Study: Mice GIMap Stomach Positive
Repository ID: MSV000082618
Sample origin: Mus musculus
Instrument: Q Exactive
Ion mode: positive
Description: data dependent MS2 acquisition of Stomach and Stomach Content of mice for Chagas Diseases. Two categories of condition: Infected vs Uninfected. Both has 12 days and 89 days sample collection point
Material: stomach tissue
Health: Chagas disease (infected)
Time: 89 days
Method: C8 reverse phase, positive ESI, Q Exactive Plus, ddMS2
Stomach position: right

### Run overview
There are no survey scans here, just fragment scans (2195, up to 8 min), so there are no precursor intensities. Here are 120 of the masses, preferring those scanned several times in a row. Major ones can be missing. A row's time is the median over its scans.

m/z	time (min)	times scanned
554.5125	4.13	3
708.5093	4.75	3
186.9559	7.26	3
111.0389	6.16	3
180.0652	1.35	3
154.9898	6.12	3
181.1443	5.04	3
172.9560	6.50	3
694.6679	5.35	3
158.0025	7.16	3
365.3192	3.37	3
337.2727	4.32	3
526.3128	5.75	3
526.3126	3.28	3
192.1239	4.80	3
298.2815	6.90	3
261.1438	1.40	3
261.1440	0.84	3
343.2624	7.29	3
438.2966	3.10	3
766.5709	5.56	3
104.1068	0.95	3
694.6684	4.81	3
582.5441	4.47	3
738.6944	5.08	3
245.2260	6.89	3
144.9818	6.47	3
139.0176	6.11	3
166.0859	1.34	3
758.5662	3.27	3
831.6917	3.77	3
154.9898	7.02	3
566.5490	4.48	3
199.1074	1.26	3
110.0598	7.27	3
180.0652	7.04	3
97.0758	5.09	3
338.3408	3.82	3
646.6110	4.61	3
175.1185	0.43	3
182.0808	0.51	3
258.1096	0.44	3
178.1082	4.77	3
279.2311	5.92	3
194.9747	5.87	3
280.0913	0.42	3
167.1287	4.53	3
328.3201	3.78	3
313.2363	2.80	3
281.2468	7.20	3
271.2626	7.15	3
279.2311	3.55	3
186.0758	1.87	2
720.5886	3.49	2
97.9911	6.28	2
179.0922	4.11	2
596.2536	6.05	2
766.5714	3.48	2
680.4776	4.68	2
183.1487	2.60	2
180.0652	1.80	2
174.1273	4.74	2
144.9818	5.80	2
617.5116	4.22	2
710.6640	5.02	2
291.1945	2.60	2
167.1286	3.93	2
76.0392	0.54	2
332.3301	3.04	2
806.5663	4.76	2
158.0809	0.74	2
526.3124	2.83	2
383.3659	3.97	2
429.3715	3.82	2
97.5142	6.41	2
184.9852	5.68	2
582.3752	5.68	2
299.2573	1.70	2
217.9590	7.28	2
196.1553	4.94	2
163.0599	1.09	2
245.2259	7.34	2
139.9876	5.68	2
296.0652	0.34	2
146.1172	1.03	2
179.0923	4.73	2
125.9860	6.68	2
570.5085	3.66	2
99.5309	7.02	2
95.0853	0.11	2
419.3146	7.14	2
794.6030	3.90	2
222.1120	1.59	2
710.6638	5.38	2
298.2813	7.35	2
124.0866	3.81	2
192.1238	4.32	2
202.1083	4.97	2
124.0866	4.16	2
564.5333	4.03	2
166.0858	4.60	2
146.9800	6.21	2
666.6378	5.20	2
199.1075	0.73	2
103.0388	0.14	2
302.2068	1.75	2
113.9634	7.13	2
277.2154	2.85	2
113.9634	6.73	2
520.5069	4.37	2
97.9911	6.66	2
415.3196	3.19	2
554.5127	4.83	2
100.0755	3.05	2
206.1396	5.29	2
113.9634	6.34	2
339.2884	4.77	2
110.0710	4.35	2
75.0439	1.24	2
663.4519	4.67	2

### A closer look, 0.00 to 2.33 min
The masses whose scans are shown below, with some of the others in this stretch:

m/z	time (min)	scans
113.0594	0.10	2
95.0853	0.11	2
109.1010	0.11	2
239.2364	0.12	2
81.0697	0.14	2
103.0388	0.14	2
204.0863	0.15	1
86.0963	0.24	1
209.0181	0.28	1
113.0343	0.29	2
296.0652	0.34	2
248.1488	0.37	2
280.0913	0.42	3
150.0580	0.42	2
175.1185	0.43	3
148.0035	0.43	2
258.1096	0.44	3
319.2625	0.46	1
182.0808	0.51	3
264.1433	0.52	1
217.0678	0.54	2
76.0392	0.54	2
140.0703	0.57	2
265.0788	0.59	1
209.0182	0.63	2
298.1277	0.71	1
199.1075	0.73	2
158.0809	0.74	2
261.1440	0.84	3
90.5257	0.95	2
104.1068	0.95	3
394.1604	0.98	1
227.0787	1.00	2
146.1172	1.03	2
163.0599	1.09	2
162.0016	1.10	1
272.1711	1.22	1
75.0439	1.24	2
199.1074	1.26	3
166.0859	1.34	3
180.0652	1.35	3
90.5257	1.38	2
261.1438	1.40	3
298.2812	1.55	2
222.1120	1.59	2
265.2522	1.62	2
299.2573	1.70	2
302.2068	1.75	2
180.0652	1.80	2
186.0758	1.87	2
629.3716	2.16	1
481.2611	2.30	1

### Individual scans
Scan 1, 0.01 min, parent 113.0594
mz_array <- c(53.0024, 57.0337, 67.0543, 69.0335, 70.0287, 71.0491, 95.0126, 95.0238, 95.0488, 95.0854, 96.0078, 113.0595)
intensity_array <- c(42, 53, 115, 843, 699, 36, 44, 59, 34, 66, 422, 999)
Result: Likely formula C6H8O2 ([M+H]+, ion C6H9O2+).

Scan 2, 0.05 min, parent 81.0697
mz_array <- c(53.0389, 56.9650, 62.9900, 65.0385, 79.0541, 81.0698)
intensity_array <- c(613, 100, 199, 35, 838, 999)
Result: The ion is C6H9+.

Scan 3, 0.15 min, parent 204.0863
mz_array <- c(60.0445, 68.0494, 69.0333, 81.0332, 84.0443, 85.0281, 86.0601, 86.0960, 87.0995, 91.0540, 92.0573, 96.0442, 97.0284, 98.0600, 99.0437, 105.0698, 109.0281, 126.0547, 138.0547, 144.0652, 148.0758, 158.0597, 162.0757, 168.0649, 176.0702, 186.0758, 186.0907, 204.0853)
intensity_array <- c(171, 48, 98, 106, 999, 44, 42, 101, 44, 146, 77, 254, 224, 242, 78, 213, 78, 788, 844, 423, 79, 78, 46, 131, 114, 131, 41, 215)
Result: C8H15NO6, seen as [M+H-H2O]+. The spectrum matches N-acetylglucosamine, CC(=O)NC1C(O)OC(CO)C(O)C1O (MSI level 2). The spectrum does not separate it from N-Acetyl-D-Mannosamine (CC(=O)NC(C=O)C(O)C(O)C(O)CO).
Fragment ions:
60.0445 C2H6NO+
68.0494 C4H6N+
69.0333 C4H5O+
81.0332 C5H5O+
84.0443 C4H6NO+
85.0281 C4H5O2+
96.0442 C5H6NO+
97.0284 C5H5O2+
98.0600 C5H8NO+
99.0437 C5H7O2+
109.0281 C6H5O2+
126.0547 C6H8NO2+
138.0547 C7H8NO2+
144.0652 C6H10NO3+
162.0757 C6H12NO4+
168.0649 C8H10NO3+
186.0758 C8H12NO4+
204.0853 C8H14NO5+ precursor

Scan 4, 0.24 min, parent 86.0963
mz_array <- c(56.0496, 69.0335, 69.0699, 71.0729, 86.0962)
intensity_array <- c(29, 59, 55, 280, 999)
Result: The ion is C5H12N+. This scan alone may not settle the call.
Fragment ions:
56.0496 C3H6N+
69.0699 C5H9+
86.0962 C5H12N+ precursor

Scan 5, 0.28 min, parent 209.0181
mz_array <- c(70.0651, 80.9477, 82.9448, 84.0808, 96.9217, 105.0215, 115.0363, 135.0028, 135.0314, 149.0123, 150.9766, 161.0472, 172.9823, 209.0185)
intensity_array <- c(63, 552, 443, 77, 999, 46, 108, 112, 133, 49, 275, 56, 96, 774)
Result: Ion formula probably C4H11NaO6P+. This spectrum alone may not be enough to confirm it. Much of the strong signal is not assigned to this ion.

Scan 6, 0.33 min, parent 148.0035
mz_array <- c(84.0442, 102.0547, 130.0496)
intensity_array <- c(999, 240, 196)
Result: The ion is C2H7NNaO3S+. This ion alone may not settle the call. Much of the strong signal is not assigned to this ion.

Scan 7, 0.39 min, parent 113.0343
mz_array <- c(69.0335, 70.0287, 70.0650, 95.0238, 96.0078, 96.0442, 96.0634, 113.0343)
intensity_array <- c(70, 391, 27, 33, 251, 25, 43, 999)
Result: [M+H]+ of C4H4N2O2; a weak lead is Uracil, O=c1cc[nH]c(=O)[nH]1 or something close to it.
Fragment ions:
70.0287 C3H4NO+
95.0238 C4H3N2O+
96.0078 C4H2NO2+
113.0343 C4H5N2O2+ precursor
Candidates for C4H4N2O2 [M+H]+, with the chance of each:
Uracil, O=c1cc[nH]c(=O)[nH]1 (40%)
none of these (60%)

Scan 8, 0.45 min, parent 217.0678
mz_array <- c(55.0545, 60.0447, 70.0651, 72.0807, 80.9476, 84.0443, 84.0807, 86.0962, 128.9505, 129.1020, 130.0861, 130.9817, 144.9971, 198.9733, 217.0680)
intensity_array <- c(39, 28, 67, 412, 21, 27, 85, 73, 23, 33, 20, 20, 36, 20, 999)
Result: Small ions: 84.0443 C4H6NO+, 70.0651 C4H8N+, 55.0545 C4H7+. Commonly read as 70.0651 (proline immonium), though other structures fit.

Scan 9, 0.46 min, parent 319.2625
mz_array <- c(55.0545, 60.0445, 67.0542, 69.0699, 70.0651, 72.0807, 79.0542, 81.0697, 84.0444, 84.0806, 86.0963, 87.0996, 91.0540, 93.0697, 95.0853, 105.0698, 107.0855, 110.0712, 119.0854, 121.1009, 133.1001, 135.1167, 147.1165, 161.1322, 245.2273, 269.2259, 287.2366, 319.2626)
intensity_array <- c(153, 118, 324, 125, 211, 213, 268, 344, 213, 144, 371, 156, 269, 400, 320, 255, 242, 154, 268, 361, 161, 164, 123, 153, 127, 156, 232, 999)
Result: Losses from the precursor: CH4O to 287.2366. Small ions: 161.1322 C12H17+, 147.1165 C11H15+, 135.1167 C10H15+, 121.1009 C9H13+, 119.0854 C9H11+, 110.0712 C5H8N3+, 107.0855 C8H11+, 105.0698 C8H9+, 95.0853 C7H11+, 93.0697 C7H9+, 91.0540 C7H7+, 86.0963 C5H12N+, 84.0806 C5H10N+, 84.0444 C4H6NO+, 81.0697 C6H9+, 79.0542 C6H7+, 72.0807 C4H10N+, 70.0651 C4H8N+, 69.0699 C5H9+, 67.0542 C5H7+, 60.0445 C2H6NO+, 55.0545 C4H7+. Commonly read as 110.0712 (histidine immonium), 91.0540 (benzyl or tropylium), 86.0963 (leucine or isoleucine immonium), though other structures fit.

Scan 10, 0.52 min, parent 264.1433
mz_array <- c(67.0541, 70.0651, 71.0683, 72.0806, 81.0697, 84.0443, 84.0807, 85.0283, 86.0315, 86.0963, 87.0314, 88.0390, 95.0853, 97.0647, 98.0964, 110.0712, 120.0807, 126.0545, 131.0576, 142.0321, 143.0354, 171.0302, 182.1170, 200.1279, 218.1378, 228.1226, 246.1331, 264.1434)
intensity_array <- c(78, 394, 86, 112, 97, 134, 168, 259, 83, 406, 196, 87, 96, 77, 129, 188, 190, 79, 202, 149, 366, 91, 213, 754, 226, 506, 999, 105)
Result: Likely formula C11H21NO6 ([M+H]+, ion C11H22NO6+).
Fragment ions:
67.0541 C5H7+
70.0651 C4H8N+
72.0806 C4H10N+
81.0697 C6H9+
84.0443 C4H6NO+
84.0807 C5H10N+
85.0283 C4H5O2+
86.0963 C5H12N+
88.0390 C3H6NO2+
95.0853 C7H11+
97.0647 C6H9O+
98.0964 C6H12N+
120.0807 C8H10N+
126.0545 C6H8NO2+
182.1170 C10H16NO2+
200.1279 C10H18NO3+
218.1378 C10H20NO4+
228.1226 C11H18NO4+
246.1331 C11H20NO5+
264.1434 C11H22NO6+ precursor
Candidates for C11H21NO6 [M+H]+, with the chance of each:
CC(C)CC(NCC(=O)C(O)C(O)CO)C(=O)O (42%)
CC(C)CC(NCC1(O)OCC(O)C1O)C(=O)O (in silico) (6%)
CCC(C)C(NCC(=O)C(O)C(O)CO)C(=O)O (4%)
none of these (48%)

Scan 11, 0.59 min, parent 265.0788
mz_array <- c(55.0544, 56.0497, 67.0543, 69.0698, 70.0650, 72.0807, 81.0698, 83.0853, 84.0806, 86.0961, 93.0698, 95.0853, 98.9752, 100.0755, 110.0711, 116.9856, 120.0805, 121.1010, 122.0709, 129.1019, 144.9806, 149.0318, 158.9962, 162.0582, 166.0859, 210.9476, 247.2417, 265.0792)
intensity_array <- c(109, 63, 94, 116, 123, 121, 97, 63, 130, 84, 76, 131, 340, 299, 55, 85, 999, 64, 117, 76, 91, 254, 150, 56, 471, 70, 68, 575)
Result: Ion formula probably C10H14N2NaO5+. This spectrum alone may not be enough to confirm it.
Fragment ions:
55.0544 C4H7+
56.0497 C3H6N+
67.0543 C5H7+
69.0698 C5H9+
70.0650 C4H8N+
72.0807 C4H10N+
81.0698 C6H9+
83.0853 C6H11+
84.0806 C5H10N+
86.0961 C5H12N+
93.0698 C7H9+
95.0853 C7H11+
100.0755 C5H10NO+
120.0805 C8H10N+
121.1010 C9H13+
129.1019 C6H13N2O+
149.0318 C5H6N2NaO2+
166.0859 C9H12NO2+
265.0792 C10H14N2NaO5+ precursor
Candidates for C10H14N2O5 [M+Na]+, with the chance of each:
Thymidine, Cc1cn(C2CC(O)C(CO)O2)c(=O)[nH]c1=O (20%)
Cc1cn(C2OCC(O)C2CO)c(=O)nc1O (5%)
none of these (75%)

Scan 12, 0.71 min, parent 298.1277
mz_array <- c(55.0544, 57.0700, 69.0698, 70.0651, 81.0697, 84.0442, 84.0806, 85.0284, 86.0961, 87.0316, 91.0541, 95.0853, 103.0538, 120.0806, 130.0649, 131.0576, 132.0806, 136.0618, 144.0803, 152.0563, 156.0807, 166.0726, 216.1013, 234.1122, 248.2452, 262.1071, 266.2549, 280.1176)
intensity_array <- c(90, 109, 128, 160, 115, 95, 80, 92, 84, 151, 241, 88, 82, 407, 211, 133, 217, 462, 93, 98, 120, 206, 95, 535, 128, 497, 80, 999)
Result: Likely formula C14H19NO6 ([M+H]+, ion C14H20NO6+).
Fragment ions:
55.0544 C4H7+
57.0700 C4H9+
69.0698 C5H9+
70.0651 C4H8N+
81.0697 C6H9+
84.0442 C4H6NO+
84.0806 C5H10N+
85.0284 C4H5O2+
86.0961 C5H12N+
91.0541 C7H7+
95.0853 C7H11+
103.0538 C8H7+
120.0806 C8H10N+
130.0649 C9H8N+
132.0806 C9H10N+
144.0803 C10H10N+
156.0807 C11H10N+
216.1013 C13H14NO2+
234.1122 C13H16NO3+
262.1071 C14H16NO4+
280.1176 C14H18NO5+
Candidates for C14H19NO6 [M+H]+, with the chance of each:
O=C(O)C(Cc1ccccc1)NCC(=O)C(O)C(O)CO (17%)
O=C(O)C(Cc1ccccc1)NCC1(O)OCC(O)C1O (14%)
none of these (69%)

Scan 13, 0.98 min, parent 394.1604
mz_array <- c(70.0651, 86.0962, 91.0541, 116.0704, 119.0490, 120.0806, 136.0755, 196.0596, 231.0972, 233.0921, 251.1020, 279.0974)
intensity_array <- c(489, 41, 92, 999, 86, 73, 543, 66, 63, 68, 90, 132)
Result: Likely formula C18H23N3O7 ([M+H]+, ion C18H24N3O7+).
Fragment ions:
70.0651 C4H8N+
86.0962 C5H12N+
91.0541 C7H7+
116.0704 C5H10NO2+
119.0490 C8H7O+
120.0806 C8H10N+
136.0755 C8H10NO+
196.0596 C9H10NO4+
231.0972 C9H15N2O5+
233.0921 C12H13N2O3+
251.1020 C12H15N2O4+
279.0974 C13H15N2O5+
Candidates for C18H23N3O7 [M+H]+, with the chance of each:
Tyr-Asp-Pro, NC(Cc1ccc(O)cc1)C(=O)NC(CC(=O)O)C(=O)N1CCCC1C(=O)O (53%)
none of these (47%)

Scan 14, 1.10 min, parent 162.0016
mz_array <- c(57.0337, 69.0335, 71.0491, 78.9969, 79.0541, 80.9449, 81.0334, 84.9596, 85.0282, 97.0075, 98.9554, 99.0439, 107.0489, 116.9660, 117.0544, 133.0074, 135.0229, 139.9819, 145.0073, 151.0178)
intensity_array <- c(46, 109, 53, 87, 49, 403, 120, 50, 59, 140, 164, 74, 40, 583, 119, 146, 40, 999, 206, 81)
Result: Unknown.

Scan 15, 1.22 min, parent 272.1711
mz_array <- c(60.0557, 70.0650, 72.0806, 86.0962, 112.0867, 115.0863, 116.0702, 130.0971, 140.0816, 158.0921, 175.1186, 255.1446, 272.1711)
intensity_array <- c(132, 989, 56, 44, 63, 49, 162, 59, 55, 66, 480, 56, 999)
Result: Likely formula C11H21N5O3 ([M+H]+, ion C11H22N5O3+). Likely class: Carboxylic acids and derivatives.
Fragment ions:
70.0650 C4H8N+
72.0806 C4H10N+
86.0962 C5H12N+
112.0867 C5H10N3+
115.0863 C5H11N2O+
116.0702 C5H10NO2+
130.0971 C5H12N3O+
140.0816 C6H10N3O+
158.0921 C6H12N3O2+
175.1186 C6H15N4O2+
255.1446 C11H19N4O3+
272.1711 C11H22N5O3+ precursor
Candidates for C11H21N5O3 [M+H]+, with the chance of each:
NC(N)=NCCCC(N)C(=O)N1CCCC1C(=O)O (34%)
Prolylarginine, N=C(N)NCCCC(NC(=O)C1CCCN1)C(=O)O (7%)
none of these (59%)

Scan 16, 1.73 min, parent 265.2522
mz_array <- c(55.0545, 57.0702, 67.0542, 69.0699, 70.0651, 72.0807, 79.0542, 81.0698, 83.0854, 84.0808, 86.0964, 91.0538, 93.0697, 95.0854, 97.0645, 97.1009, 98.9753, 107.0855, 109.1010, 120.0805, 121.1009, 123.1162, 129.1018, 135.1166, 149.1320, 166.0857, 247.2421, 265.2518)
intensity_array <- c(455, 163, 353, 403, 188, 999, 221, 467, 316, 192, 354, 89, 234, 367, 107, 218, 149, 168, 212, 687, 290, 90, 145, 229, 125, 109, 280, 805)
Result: Losses from the precursor: H2O to 247.2421. Small ions: 149.1320 C11H17+, 135.1166 C10H15+, 123.1162 C9H15+, 121.1009 C9H13+, 109.1010 C8H13+, 107.0855 C8H11+, 97.1009 C7H13+, 97.0645 C6H9O+, 95.0854 C7H11+, 93.0697 C7H9+, 83.0854 C6H11+, 81.0698 C6H9+, 79.0542 C6H7+, 69.0699 C5H9+, 67.0542 C5H7+, 57.0702 C4H9+, 55.0545 C4H7+.

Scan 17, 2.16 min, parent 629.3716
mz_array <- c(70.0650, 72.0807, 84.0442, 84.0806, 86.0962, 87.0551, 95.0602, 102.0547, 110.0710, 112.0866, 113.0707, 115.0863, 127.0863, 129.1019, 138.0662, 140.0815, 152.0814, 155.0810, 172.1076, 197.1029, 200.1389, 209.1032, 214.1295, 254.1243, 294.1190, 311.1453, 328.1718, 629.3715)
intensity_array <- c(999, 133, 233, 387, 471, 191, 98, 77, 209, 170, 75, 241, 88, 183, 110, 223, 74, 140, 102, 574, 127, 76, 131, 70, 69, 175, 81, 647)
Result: Small ions: 172.1076 C7H14N3O2+, 155.0810 C7H11N2O2+, 152.0814 C7H10N3O+, 140.0815 C6H10N3O+, 138.0662 C6H8N3O+, 129.1019 C6H13N2O+, 127.0863 C6H11N2O+, 115.0863 C5H11N2O+, 113.0707 C5H9N2O+, 112.0866 C5H10N3+, 110.0710 C5H8N3+, 102.0547 C4H8NO2+, 95.0602 C5H7N2+, 87.0551 C3H7N2O+, 86.0962 C5H12N+, 84.0806 C5H10N+, 84.0442 C4H6NO+, 72.0807 C4H10N+, 70.0650 C4H8N+. Commonly read as 110.0710 (histidine immonium), 86.0962 (leucine or isoleucine immonium), 84.0806 (lysine or pipecolate immonium), though other structures fit.

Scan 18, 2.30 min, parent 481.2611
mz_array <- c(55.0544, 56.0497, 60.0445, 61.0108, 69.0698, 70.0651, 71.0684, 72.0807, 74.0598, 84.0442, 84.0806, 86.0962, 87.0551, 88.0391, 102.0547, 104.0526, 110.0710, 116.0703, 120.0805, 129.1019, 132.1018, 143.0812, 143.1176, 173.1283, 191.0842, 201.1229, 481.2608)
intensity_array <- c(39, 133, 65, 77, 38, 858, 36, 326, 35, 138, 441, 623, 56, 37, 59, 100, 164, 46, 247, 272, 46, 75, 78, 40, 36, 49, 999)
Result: Small ions: 143.1176 C7H15N2O+, 143.0812 C6H11N2O2+, 132.1018 C6H14NO2+, 129.1019 C6H13N2O+, 120.0805 C8H10N+, 116.0703 C5H10NO2+, 110.0710 C5H8N3+, 102.0547 C4H8NO2+, 87.0551 C3H7N2O+, 86.0962 C5H12N+, 84.0806 C5H10N+, 84.0442 C4H6NO+, 72.0807 C4H10N+, 70.0651 C4H8N+, 60.0445 C2H6NO+, 56.0497 C3H6N+. Commonly read as 120.0805 (phenylalanine immonium), 110.0710 (histidine immonium), 86.0962 (leucine or isoleucine immonium), though other structures fit.

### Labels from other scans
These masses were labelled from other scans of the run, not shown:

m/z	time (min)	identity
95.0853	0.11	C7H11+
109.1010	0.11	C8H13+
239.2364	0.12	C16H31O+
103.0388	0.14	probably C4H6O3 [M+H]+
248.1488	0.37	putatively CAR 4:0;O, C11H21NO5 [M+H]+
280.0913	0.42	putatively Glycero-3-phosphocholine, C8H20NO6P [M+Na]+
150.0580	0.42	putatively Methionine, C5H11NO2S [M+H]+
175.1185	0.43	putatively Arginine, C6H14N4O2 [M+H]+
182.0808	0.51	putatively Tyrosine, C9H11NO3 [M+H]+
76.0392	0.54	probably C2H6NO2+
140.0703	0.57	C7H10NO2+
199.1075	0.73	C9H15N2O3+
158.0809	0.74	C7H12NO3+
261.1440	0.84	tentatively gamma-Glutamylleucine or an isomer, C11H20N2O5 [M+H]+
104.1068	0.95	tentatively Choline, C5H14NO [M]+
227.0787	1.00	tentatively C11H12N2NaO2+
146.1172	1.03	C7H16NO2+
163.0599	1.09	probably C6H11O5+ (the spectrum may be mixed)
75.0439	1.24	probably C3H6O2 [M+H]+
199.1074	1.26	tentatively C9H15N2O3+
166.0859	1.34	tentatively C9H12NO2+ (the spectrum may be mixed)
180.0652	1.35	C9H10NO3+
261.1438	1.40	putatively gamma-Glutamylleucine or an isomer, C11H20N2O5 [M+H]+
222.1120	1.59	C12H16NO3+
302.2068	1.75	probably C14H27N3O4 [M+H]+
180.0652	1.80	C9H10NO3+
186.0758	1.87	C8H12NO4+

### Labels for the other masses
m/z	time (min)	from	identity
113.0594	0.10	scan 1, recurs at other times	probably C6H8O2 [M+H]+ (perhaps background, or a peak's tail)
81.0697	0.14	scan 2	probably C6H9+
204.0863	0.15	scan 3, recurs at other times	putatively N-acetylglucosamine or an isomer, C8H15NO6 [M+H-H2O]+ (perhaps background, or a peak's tail)
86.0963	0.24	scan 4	probably C5H12N+
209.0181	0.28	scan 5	tentatively C4H11NaO6P+ (the spectrum may be mixed)
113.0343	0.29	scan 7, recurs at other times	tentatively Uracil or an isomer, C4H4N2O2 [M+H]+ (perhaps background, or a peak's tail)
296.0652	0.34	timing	probably [M+K]+ of the molecule that gives 280.0913 (putatively Glycero-3-phosphocholine)
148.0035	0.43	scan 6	probably C2H7NNaO3S+ (the spectrum may be mixed)
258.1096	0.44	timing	probably [M+H]+ of the molecule that gives 280.0913 (putatively Glycero-3-phosphocholine)
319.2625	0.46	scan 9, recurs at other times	unlabelled (perhaps background, or a peak's tail)
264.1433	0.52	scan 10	probably C11H21NO6 [M+H]+
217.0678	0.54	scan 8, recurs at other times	unlabelled (perhaps background, or a peak's tail)
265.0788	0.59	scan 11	tentatively C10H14N2NaO5+
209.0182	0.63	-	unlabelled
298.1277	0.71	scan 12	probably C14H19NO6 [M+H]+
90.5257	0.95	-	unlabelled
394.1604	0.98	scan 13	probably C18H23N3O7 [M+H]+
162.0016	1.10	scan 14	unlabelled
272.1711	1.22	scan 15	probably C11H21N5O3 [M+H]+
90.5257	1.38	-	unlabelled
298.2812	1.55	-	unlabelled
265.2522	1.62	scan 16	unlabelled
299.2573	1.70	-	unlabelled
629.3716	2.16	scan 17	unlabelled
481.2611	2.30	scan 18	unlabelled

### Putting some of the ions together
- At 0.42 min, 3 masses probably come from one molecule, putatively Glycero-3-phosphocholine (C8H20NO6P): 280.0913 [M+Na]+, 258.1096 [M+H]+ and 296.0652 [M+K]+.